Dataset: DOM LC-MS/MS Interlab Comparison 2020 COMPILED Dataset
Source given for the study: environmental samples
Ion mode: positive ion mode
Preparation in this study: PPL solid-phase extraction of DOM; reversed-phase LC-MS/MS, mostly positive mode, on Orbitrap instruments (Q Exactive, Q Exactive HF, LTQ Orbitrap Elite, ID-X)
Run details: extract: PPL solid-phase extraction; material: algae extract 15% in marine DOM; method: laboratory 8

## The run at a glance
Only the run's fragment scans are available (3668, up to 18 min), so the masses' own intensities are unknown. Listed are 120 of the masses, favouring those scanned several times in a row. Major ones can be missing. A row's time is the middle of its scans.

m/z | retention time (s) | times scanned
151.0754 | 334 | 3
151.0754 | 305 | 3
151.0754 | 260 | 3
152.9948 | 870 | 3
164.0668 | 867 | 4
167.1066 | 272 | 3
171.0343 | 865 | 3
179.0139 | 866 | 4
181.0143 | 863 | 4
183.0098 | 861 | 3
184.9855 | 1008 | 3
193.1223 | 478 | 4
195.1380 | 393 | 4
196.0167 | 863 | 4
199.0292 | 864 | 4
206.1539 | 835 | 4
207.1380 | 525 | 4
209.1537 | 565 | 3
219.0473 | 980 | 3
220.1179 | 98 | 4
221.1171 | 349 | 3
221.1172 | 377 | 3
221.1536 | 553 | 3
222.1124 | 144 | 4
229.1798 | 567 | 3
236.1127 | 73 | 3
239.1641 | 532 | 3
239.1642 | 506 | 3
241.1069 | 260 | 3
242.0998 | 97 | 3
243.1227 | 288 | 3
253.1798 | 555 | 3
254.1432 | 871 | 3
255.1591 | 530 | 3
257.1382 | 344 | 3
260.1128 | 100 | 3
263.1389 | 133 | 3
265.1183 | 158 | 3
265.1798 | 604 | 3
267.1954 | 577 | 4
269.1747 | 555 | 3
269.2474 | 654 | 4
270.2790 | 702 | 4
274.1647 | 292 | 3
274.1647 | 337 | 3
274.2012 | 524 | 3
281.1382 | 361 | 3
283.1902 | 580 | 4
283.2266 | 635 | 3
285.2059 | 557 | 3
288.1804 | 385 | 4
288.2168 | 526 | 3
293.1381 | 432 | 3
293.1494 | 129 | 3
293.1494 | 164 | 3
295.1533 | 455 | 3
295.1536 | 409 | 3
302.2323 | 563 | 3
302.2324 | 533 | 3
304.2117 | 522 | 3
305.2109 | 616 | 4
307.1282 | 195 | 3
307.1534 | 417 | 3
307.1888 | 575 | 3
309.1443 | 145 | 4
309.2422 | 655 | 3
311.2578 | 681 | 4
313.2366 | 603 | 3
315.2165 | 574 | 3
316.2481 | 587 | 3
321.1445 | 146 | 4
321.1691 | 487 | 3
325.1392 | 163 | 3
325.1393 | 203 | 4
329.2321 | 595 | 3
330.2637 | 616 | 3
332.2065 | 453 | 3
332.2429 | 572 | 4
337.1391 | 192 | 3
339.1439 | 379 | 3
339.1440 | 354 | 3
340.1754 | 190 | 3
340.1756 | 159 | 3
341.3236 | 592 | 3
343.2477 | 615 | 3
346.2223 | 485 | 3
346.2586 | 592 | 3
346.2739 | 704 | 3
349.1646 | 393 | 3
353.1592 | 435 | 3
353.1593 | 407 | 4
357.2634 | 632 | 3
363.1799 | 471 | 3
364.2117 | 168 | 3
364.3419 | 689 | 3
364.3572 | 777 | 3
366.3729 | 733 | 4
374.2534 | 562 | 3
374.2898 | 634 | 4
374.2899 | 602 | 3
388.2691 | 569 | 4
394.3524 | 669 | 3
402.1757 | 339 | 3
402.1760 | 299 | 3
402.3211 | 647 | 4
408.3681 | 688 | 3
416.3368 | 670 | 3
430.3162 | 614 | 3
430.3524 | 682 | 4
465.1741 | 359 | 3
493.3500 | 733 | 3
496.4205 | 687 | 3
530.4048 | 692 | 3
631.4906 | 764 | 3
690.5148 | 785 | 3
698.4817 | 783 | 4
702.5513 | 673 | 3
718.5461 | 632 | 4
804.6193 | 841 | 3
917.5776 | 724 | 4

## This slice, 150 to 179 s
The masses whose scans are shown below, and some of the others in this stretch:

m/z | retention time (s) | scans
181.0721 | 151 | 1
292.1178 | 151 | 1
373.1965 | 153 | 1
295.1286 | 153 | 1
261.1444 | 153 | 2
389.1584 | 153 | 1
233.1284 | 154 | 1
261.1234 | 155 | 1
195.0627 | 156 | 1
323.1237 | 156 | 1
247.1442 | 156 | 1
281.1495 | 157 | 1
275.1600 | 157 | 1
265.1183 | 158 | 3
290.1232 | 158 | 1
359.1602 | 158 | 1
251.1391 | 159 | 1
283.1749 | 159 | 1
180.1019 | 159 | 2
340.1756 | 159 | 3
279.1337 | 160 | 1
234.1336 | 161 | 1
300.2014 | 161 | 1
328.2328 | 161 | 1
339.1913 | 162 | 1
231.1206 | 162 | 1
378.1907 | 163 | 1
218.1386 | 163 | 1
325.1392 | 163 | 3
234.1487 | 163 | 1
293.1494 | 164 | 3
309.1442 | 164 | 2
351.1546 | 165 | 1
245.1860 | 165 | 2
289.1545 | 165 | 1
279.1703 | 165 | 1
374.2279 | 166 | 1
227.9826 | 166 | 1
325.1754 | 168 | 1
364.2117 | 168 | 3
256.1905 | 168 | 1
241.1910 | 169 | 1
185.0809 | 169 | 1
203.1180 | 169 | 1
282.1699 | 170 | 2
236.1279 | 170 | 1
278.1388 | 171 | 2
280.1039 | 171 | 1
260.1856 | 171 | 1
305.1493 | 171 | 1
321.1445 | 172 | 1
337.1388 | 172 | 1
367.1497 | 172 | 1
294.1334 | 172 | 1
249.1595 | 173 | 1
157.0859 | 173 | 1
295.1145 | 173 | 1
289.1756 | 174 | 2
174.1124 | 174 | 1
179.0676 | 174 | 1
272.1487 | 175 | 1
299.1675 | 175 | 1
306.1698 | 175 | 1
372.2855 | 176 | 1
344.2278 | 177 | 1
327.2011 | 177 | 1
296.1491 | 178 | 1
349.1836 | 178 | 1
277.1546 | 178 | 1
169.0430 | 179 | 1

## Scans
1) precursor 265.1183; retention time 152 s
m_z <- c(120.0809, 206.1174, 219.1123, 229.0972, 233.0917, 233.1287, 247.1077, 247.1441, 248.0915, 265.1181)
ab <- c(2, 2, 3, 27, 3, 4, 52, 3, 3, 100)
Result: Composition C13H17N2O4+; not identified further.
Peak formulas, by exact mass:
- 265.1181 precursor
- 248.0915 C13H14NO4+ (NH3 lost)
- 247.1077 C13H15N2O3+ (H2O lost)
- 233.0917 C12H13N2O3+ (CH4O lost)
- 229.0972 C13H13N2O2+ (2 H2O lost)
- 120.0809 C8H10N+ (C5H7NO4 lost)

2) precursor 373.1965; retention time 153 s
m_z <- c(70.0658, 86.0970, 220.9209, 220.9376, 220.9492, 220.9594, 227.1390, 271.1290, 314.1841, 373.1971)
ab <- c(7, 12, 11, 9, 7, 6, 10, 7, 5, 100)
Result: Ion C17H29N2O7+, likely [M+H]+ of C17H28N2O7; structure open. This scan alone may not settle the call.
Peak formulas, by exact mass:
- 373.1971 precursor
- 314.1841 C15H26N2O5+•
- 271.1290 C12H19N2O5+ (C5H10O2 lost)
- 227.1390 C11H19N2O3+ (C6H10O4 lost)
- 86.0970 C5H12N+
- 70.0658 C4H8N+

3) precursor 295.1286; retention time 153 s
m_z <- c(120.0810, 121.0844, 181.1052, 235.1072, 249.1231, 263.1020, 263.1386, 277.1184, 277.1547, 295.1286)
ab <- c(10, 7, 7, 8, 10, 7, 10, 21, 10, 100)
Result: Ion C14H19N2O5+, likely [M+H]+ of C14H18N2O5; structure open.

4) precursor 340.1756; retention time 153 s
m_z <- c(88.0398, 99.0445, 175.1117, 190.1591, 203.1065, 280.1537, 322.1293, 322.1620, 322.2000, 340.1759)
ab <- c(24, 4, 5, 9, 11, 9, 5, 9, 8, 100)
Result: Ion C17H26NO6+, likely [M+H]+ of C17H25NO6; structure open.
Peak formulas, by exact mass:
- 340.1759 precursor
- 203.1065 C13H15O2+ (C4H11NO4 lost)
- 190.1591 C13H20N+ (C4H6O6 lost)
- 175.1117 C12H15O+ (C5H11NO5 lost)
- 99.0445 C5H7O2+
- 88.0398 C3H6NO2+

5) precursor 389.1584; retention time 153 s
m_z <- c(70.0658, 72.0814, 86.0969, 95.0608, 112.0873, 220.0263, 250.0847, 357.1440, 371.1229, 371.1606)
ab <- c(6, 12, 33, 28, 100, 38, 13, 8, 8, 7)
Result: By mass alone: 112.0873 C5H10N3+, 95.0608 C5H7N2+, 86.0969 C5H12N+, 72.0814 C4H10N+, 70.0658 C4H8N+. Commonly read as 86.0969 (leucine or isoleucine immonium), though other structures fit. No formula scored well. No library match.

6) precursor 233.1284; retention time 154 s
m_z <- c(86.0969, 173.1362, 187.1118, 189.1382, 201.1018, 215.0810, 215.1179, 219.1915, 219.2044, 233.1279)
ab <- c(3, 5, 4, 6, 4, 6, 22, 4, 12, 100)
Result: Ion formula probably C13H17N2O2+. This scan alone may not settle the call.

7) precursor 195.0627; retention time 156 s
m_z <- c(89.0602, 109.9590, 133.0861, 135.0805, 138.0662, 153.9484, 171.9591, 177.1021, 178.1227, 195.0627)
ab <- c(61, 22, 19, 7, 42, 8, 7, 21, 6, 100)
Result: Ion C8H12NaO4+, likely [M+Na]+ of C8H12O4; structure open.
Possible structures for C8H12O4 [M+Na]+ (probability):
- 1,4-Cyclohexanedicarboxylic acid, O=C(O)C1CCC(C(=O)O)CC1 (15%)
- other (85%)
Peak formulas, by exact mass:
- 195.0627 precursor
- 89.0602 C4H9O2+ (C4H3NaO2 lost)

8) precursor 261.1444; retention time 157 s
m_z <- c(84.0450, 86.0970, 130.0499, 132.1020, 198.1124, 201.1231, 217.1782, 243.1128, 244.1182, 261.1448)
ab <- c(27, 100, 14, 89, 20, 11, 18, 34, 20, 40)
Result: Ion C11H21N2O5+, likely [M+H]+ of C11H20N2O5; structure open.
Peak formulas, by exact mass:
- 261.1448 precursor
- 244.1182 C11H18NO5+ (NH3 lost)
- 201.1231 C9H17N2O3+ (C2H4O2 lost)
- 198.1124 C10H16NO3+ (CH5NO2 lost)
- 132.1020 C6H14NO2+ (C5H7NO3 lost)
- 130.0499 C5H8NO3+ (C6H13NO2 lost)
- 86.0970 C5H12N+ (C6H9NO5 lost)
- 84.0450 C4H6NO+ (C7H15NO4 lost)

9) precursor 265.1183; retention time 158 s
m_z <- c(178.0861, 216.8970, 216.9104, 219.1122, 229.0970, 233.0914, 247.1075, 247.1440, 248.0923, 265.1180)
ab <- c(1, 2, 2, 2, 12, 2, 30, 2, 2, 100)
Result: Ion C13H17N2O4+, likely [M+H]+ of C13H16N2O4; structure open.
Peak formulas, by exact mass:
- 265.1180 precursor
- 248.0923 C13H14NO4+ (NH3 lost)
- 247.1075 C13H15N2O3+ (H2O lost)
- 229.0970 C13H13N2O2+ (2 H2O lost)
- 178.0861 C10H12NO2+ (C3H5NO2 lost)

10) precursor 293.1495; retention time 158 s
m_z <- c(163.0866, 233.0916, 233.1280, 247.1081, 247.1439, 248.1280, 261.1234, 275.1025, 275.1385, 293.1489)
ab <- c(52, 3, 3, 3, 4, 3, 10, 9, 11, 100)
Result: Ion formula probably C15H21N2O4+.
Peak formulas, by exact mass:
- 293.1489 precursor
- 261.1234 C14H17N2O3+ (CH4O lost)
- 248.1280 C14H18NO3+ (CH3NO lost)
- 247.1439 C14H19N2O2+ (CH2O2 lost)
- 247.1081 C13H15N2O3+ (C2H6O lost)
- 233.1280 C13H17N2O2+ (C2H4O2 lost)
- 163.0866 C9H11N2O+ (C6H10O3 lost)

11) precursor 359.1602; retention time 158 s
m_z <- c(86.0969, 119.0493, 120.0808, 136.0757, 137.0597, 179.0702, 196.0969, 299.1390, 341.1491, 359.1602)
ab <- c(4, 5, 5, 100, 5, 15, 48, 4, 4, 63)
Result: Tentatively COC(=O)C(Cc1ccc(O)cc1)NC(=O)C(N)Cc1ccc(O)cc1 or a related isomer (C19H22N2O5, [M+H]+).
Peak formulas, by exact mass:
- 359.1602 precursor
- 299.1390 C17H19N2O3+ (C2H4O2 lost)
- 196.0969 C10H14NO3+ (C9H9NO2 lost)
- 179.0702 C10H11O3+ (C9H12N2O2 lost)
- 137.0597 C8H9O2+
- 136.0757 C8H10NO+
- 120.0808 C8H10N+
- 119.0493 C8H7O+
- 86.0969 C5H12N+

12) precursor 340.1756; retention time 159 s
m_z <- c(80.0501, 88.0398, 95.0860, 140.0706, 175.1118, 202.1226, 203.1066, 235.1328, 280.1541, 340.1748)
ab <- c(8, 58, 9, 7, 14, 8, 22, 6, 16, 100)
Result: Ion C17H26NO6+, likely [M+H]+ of C17H25NO6; structure open.
Peak formulas, by exact mass:
- 340.1748 precursor
- 280.1541 C15H22NO4+ (C2H4O2 lost)
- 235.1328 C14H19O3+ (C3H7NO3 lost)
- 203.1066 C13H15O2+ (C4H11NO4 lost)
- 202.1226 C13H16NO+ (C4H10O5 lost)
- 175.1118 C12H15O+ (C5H11NO5 lost)
- 140.0706 C7H10NO2+
- 95.0860 C7H11+
- 88.0398 C3H6NO2+
- 80.0501 C5H6N+

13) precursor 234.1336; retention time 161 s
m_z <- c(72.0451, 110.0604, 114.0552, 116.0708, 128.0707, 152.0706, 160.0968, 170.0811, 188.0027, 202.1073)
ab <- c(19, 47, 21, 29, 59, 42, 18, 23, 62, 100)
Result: Tentatively N-(4-hydroxy-5,6-dimethoxy-2-methyloxan-3-yl)acetamide, COC1OC(C)C(NC(C)=O)C(O)C1OC or a related isomer (C10H19NO5, [M+H]+).
Peak formulas, by exact mass:
- 202.1073 C9H16NO4+ (CH4O lost)
- 170.0811 C8H12NO3+
- 160.0968 C7H14NO3+ (C3H6O2 lost)
- 152.0706 C8H10NO2+
- 128.0707 C6H10NO2+ (C4H10O3 lost)
- 116.0708 C5H10NO2+ (C5H10O3 lost)
- 114.0552 C5H8NO2+ (C5H12O3 lost)
- 110.0604 C6H8NO+
- 72.0451 C3H6NO+ (C7H14O4 lost)

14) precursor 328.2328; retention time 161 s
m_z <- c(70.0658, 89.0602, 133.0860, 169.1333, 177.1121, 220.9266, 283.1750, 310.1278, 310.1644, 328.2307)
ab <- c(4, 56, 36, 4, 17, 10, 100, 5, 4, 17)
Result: Tentatively CCOCCOCCOCCOCCOCCOCCO (C14H30O7, [M+NH4]+). Class: Organooxygen compounds.
Possible structures for C14H30O7 [M+NH4]+ (probability):
- CCOCCOCCOCCOCCOCCOCCO (60%)
- other (40%)
Peak formulas, by exact mass:
- 328.2307 precursor
- 283.1750 C12H27O7+ (C2H7N lost)
- 177.1121 C8H17O4+
- 133.0860 C6H13O3+
- 89.0602 C4H9O2+

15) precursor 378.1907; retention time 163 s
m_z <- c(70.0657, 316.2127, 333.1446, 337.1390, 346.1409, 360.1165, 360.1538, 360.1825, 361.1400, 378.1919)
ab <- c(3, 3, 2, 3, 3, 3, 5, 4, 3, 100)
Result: By mass alone: 70.0657 C4H8N+. Commonly read as 70.0657 (proline immonium), though other structures fit. No formula scored well. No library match.

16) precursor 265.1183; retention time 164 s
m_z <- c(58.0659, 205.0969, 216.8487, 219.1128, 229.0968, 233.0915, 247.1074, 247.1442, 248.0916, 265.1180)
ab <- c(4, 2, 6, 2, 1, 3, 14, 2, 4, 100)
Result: Composition C13H17N2O4+; not identified further. This scan alone may not settle the call.
Peak formulas, by exact mass:
- 265.1180 precursor
- 248.0916 C13H14NO4+ (NH3 lost)
- 247.1074 C13H15N2O3+ (H2O lost)
- 229.0968 C13H13N2O2+ (2 H2O lost)
- 219.1128 C12H15N2O2+ (CH2O2 lost)
- 205.0969 C11H13N2O2+ (C2H4O2 lost)
- 58.0659 C3H8N+

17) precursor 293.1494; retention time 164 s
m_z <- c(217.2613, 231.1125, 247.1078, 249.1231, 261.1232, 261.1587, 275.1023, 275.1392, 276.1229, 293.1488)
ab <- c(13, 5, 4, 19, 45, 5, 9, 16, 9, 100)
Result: Composition C15H21N2O4+; not identified further.
Peak formulas, by exact mass:
- 293.1488 precursor
- 276.1229 C15H18NO4+ (NH3 lost)
- 275.1392 C15H19N2O3+ (H2O lost)
- 261.1232 C14H17N2O3+ (CH4O lost)
- 249.1231 C13H17N2O3+ (C2H4O lost)
- 247.1078 C13H15N2O3+ (C2H6O lost)
- 231.1125 C13H15N2O2+ (C2H6O2 lost)

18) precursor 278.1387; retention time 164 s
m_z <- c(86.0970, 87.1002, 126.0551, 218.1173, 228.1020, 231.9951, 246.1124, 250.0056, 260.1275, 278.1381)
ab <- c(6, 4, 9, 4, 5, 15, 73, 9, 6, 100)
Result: Composition C15H20NO4+; not identified further.
Peak formulas, by exact mass:
- 278.1381 precursor
- 246.1124 C14H16NO3+ (CH4O lost)
- 228.1020 C14H14NO2+
- 218.1173 C13H16NO2+ (C2H4O2 lost)
- 126.0551 C6H8NO2+ (C9H12O2 lost)
- 86.0970 C5H12N+ (C10H8O4 lost)

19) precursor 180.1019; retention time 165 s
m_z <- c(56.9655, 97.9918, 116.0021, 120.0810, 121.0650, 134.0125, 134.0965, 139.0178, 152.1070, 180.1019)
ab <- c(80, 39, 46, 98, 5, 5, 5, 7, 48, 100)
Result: Ion C10H14NO2+, likely [M+H]+ of C10H13NO2; structure open.

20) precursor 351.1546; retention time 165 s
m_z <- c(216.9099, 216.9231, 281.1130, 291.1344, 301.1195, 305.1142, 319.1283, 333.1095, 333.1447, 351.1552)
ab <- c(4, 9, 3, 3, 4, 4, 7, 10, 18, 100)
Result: Ion formula probably C17H23N2O6+.
Peak formulas, by exact mass:
- 351.1552 precursor
- 333.1447 C17H21N2O5+ (H2O lost)
- 305.1142 C15H17N2O5+ (C2H6O lost)
- 301.1195 C16H17N2O4+
- 291.1344 C15H19N2O4+ (C2H4O2 lost)
- 281.1130 C13H17N2O5+ (C4H6O lost)

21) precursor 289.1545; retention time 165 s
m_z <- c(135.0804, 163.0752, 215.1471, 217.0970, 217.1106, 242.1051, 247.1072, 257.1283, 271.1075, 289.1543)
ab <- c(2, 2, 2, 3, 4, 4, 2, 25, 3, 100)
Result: Ion C16H21N2O3+, likely [M+H]+ of C16H20N2O3; structure open.
Peak formulas, by exact mass:
- 289.1543 precursor
- 257.1283 C15H17N2O2+ (CH4O lost)
- 242.1051 C14H14N2O2+•
- 217.1106 C13H15NO2+•
- 217.0970 C12H13N2O2+ (C4H8O lost)
- 163.0752 C10H11O2+ (C6H10N2O lost)
- 135.0804 C9H11O+ (C7H10N2O2 lost)

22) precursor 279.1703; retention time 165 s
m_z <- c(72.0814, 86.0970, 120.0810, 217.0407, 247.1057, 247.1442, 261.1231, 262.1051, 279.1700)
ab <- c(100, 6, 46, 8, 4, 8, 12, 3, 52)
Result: Ion C15H23N2O3+, likely [M+H]+ of C15H22N2O3; structure open.
Peak formulas, by exact mass:
- 279.1700 precursor
- 247.1442 C14H19N2O2+ (CH4O lost)
- 120.0810 C8H10N+ (C7H13NO3 lost)
- 86.0970 C5H12N+ (C10H11NO3 lost)
- 72.0814 C4H10N+

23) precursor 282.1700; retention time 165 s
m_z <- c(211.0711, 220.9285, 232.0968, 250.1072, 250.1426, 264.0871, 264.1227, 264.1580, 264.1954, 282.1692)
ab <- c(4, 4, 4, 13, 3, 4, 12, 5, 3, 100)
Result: Ion formula probably C15H24NO4+.

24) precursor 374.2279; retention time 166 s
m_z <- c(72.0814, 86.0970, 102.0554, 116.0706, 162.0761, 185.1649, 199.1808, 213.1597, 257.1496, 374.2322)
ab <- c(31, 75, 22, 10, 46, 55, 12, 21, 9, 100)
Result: By mass alone: 116.0706 C5H10NO2+, 102.0554 C4H8NO2+, 86.0970 C5H12N+, 72.0814 C4H10N+. Commonly read as 86.0970 (leucine or isoleucine immonium), though other structures fit. Ranked ion formulas (unconfirmed): C17H32N3O6+ 0.35. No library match.

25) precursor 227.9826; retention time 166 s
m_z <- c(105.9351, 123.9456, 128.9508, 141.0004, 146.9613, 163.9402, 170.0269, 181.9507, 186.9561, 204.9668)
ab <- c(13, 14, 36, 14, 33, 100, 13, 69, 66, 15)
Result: Reads as inorganic or metal-containing ion.

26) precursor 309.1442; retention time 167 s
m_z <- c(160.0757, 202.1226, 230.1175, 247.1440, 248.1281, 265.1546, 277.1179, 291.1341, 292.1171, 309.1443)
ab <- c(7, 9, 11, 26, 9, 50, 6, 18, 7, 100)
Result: Composition C15H21N2O5+; not identified further.
Peak formulas, by exact mass:
- 309.1443 precursor
- 291.1341 C15H19N2O4+ (H2O lost)
- 265.1546 C14H21N2O3+ (CO2 lost)
- 248.1281 C14H18NO3+ (CH3NO2 lost)
- 247.1440 C14H19N2O2+ (CH2O3 lost)
- 230.1175 C14H16NO2+ (CH5NO3 lost)
- 202.1226 C13H16NO+ (C2H5NO4 lost)
- 160.0757 C10H10NO+ (C5H11NO4 lost)

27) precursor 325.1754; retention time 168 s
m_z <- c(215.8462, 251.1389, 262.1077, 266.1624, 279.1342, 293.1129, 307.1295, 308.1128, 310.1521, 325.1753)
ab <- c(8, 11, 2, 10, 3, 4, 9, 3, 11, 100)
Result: Ion formula probably C16H25N2O5+.
Peak formulas, by exact mass:
- 325.1753 precursor
- 310.1521 C15H22N2O5+•
- 279.1342 C14H19N2O4+ (C2H6O lost)
- 266.1624 C14H22N2O3+•
- 262.1077 C14H16NO4+
- 251.1389 C13H19N2O3+ (C3H6O2 lost)

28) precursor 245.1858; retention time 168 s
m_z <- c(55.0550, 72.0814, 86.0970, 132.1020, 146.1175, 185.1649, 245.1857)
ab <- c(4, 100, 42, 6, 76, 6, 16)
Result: Ion C12H25N2O3+, likely [M+H]+ of C12H24N2O3; structure open. Class: Carboxylic acids and derivatives.
Peak formulas, by exact mass:
- 245.1857 precursor
- 185.1649 C10H21N2O+ (C2H4O2 lost)
- 146.1175 C7H16NO2+ (C5H9NO lost)
- 132.1020 C6H14NO2+ (C6H11NO lost)
- 86.0970 C5H12N+ (C7H13NO3 lost)
- 72.0814 C4H10N+ (C8H15NO3 lost)
- 55.0550 C4H7+ (C8H18N2O3 lost)

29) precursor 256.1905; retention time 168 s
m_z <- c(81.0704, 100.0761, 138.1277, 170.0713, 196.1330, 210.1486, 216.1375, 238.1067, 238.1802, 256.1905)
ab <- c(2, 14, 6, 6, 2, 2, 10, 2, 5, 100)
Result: Ion C14H26NO3+, likely [M+H]+ of C14H25NO3; structure open.
Peak formulas, by exact mass:
- 256.1905 precursor
- 238.1802 C14H24NO2+ (H2O lost)
- 210.1486 C12H20NO2+ (C2H6O lost)
- 196.1330 C11H18NO2+ (C3H8O lost)
- 138.1277 C9H16N+ (C5H10O3 lost)
- 100.0761 C5H10NO+ (C9H16O2 lost)
- 81.0704 C6H9+ (C8H17NO3 lost)

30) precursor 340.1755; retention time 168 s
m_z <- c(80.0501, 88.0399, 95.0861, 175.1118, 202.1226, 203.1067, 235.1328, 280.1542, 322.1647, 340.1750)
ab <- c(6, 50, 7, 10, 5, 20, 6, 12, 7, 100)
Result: Ion C17H26NO6+, likely [M+H]+ of C17H25NO6; structure open.
Peak formulas, by exact mass:
- 340.1750 precursor
- 322.1647 C17H24NO5+ (H2O lost)
- 280.1542 C15H22NO4+ (C2H4O2 lost)
- 235.1328 C14H19O3+ (C3H7NO3 lost)
- 203.1067 C13H15O2+ (C4H11NO4 lost)
- 202.1226 C13H16NO+ (C4H10O5 lost)
- 175.1118 C12H15O+ (C5H11NO5 lost)
- 95.0861 C7H11+
- 88.0399 C3H6NO2+
- 80.0501 C5H6N+

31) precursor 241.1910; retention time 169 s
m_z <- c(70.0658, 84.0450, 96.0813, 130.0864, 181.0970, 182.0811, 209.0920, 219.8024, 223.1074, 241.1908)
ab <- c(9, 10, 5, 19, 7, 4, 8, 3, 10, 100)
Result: Ion C13H25N2O2+, likely [M+H]+ of C13H24N2O2; structure open. This scan alone may not settle the call.
Peak formulas, by exact mass:
- 241.1908 precursor
- 130.0864 C6H12NO2+ (C7H13N lost)
- 96.0813 C6H10N+ (C7H15NO2 lost)
- 84.0450 C4H6NO+ (C9H19NO lost)
- 70.0658 C4H8N+ (C9H17NO2 lost)

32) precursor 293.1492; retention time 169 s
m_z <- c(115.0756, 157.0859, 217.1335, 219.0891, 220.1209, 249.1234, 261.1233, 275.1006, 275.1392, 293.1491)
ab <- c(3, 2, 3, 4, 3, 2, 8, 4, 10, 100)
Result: Composition C15H21N2O4+; not identified further.
Peak formulas, by exact mass:
- 293.1491 precursor
- 275.1392 C15H19N2O3+ (H2O lost)
- 261.1233 C14H17N2O3+ (CH4O lost)
- 249.1234 C13H17N2O3+ (C2H4O lost)
- 220.1209 C12H16N2O2+•
- 219.0891 C12H13NO3+•
- 217.1335 C13H17N2O+ (C2H4O3 lost)
- 157.0859 C8H13O3+ (C7H8N2O lost)
- 115.0756 C6H11O2+ (C9H10N2O2 lost)

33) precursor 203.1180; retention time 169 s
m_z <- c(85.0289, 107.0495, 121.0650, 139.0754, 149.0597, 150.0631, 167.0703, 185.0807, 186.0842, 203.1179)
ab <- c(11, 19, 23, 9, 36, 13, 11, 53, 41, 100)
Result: Ion formula probably C12H15N2O+. This ion alone may not settle the call.

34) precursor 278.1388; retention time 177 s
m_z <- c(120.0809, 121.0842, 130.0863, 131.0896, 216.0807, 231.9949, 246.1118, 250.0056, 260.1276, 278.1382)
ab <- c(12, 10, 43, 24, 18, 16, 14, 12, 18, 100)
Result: Ion C15H20NO4+, likely [M+H]+ of C15H19NO4; structure open.

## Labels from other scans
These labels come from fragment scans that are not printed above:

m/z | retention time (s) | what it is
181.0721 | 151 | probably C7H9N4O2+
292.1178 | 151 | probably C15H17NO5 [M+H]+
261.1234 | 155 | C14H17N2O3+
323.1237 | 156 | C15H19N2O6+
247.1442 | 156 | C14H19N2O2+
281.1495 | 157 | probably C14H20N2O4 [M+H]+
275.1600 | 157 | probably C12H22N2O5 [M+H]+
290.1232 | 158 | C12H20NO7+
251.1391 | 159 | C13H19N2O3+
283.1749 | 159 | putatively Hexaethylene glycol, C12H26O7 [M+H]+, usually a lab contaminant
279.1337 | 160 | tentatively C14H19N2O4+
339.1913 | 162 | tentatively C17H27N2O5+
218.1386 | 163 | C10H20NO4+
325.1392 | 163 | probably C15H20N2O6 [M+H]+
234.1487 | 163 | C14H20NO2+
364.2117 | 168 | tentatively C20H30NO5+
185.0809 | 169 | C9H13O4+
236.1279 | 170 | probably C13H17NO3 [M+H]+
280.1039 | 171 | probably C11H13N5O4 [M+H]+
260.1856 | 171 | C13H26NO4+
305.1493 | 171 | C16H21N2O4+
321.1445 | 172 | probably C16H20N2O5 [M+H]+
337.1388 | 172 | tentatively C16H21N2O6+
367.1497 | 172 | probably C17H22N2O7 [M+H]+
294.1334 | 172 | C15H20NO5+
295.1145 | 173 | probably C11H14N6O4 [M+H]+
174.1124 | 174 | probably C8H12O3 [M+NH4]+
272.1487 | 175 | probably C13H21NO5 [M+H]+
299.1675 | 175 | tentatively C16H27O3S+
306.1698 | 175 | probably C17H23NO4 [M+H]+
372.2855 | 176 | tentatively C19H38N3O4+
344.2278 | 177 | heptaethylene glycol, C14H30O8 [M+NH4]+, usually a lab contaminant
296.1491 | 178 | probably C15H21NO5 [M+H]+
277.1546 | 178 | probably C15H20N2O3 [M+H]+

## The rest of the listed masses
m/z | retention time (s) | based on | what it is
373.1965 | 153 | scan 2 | probably C17H28N2O7 [M+H]+
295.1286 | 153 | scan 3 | probably C14H18N2O5 [M+H]+
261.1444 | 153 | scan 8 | probably C11H20N2O5 [M+H]+
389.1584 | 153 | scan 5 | no label
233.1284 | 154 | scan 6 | tentatively C13H17N2O2+
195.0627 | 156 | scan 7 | probably C8H12O4 [M+Na]+
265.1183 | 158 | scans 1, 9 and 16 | probably C13H16N2O4 [M+H]+
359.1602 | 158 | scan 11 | tentatively COC(=O)C(Cc1ccc(O)cc1)NC(=O)C(N)Cc1ccc(O)cc1 or an isomer, C19H22N2O5 [M+H]+
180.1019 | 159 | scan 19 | probably C10H13NO2 [M+H]+
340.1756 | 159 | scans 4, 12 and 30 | probably C17H25NO6 [M+H]+
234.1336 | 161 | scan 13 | tentatively N-(4-hydroxy-5,6-dimethoxy-2-methyloxan-3-yl)acetamide or an isomer, C10H19NO5 [M+H]+
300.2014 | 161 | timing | probably [M+NH4]+ of the molecule that gives 283.1749 (putatively Hexaethylene glycol), usually a lab contaminant
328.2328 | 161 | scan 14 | tentatively CCOCCOCCOCCOCCOCCOCCO, C14H30O7 [M+NH4]+, usually a lab contaminant
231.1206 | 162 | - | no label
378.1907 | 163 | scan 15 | no label
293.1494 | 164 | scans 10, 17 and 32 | tentatively C15H21N2O4+
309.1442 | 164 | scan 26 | C15H21N2O5+
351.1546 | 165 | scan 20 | tentatively C17H23N2O6+
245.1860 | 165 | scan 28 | probably C12H24N2O3 [M+H]+
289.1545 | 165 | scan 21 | probably C16H20N2O3 [M+H]+
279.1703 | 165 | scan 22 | probably C15H22N2O3 [M+H]+
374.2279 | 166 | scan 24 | no label
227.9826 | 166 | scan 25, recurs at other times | probably an inorganic or metal-containing ion (perhaps background, or a peak's tail)
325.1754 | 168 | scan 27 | tentatively C16H25N2O5+
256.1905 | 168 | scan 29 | probably C14H25NO3 [M+H]+
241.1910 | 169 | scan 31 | probably C13H24N2O2 [M+H]+
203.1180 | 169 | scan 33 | tentatively C12H15N2O+
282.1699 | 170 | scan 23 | tentatively C15H24NO4+
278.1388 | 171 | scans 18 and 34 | probably C15H19NO4 [M+H]+
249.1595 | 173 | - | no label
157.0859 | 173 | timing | probably [M+H]+ of the molecule that gives 174.1124 (C8H12O3)
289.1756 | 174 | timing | probably [M+NH4]+ of the molecule that gives 272.1487 (C13H21NO5)
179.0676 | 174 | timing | probably [M+Na]+ of the molecule that gives 174.1124 (C8H12O3)
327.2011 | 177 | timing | probably [M+H]+ of the molecule that gives 344.2278 (heptaethylene glycol), usually a lab contaminant
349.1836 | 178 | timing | probably [M+Na]+ of the molecule that gives 344.2278 (heptaethylene glycol), usually a lab contaminant
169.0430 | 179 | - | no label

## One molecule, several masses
- At 159 s, 2 masses probably come from one molecule, putatively Hexaethylene glycol (C12H26O7), usually a lab contaminant: 283.1749 [M+H]+ and 300.2014 [M+NH4]+.
- At 174 s, 3 masses probably come from one molecule, C8H12O3: 174.1124 [M+NH4]+, 157.0859 [M+H]+ and 179.0676 [M+Na]+.
- At 175 s, 2 masses probably come from one molecule, C13H21NO5: 272.1487 [M+H]+ and 289.1756 [M+NH4]+.
- At 177 s, 3 masses probably come from one molecule, heptaethylene glycol (C14H30O8), usually a lab contaminant: 344.2278 [M+NH4]+, 327.2011 [M+H]+ and 349.1836 [M+Na]+.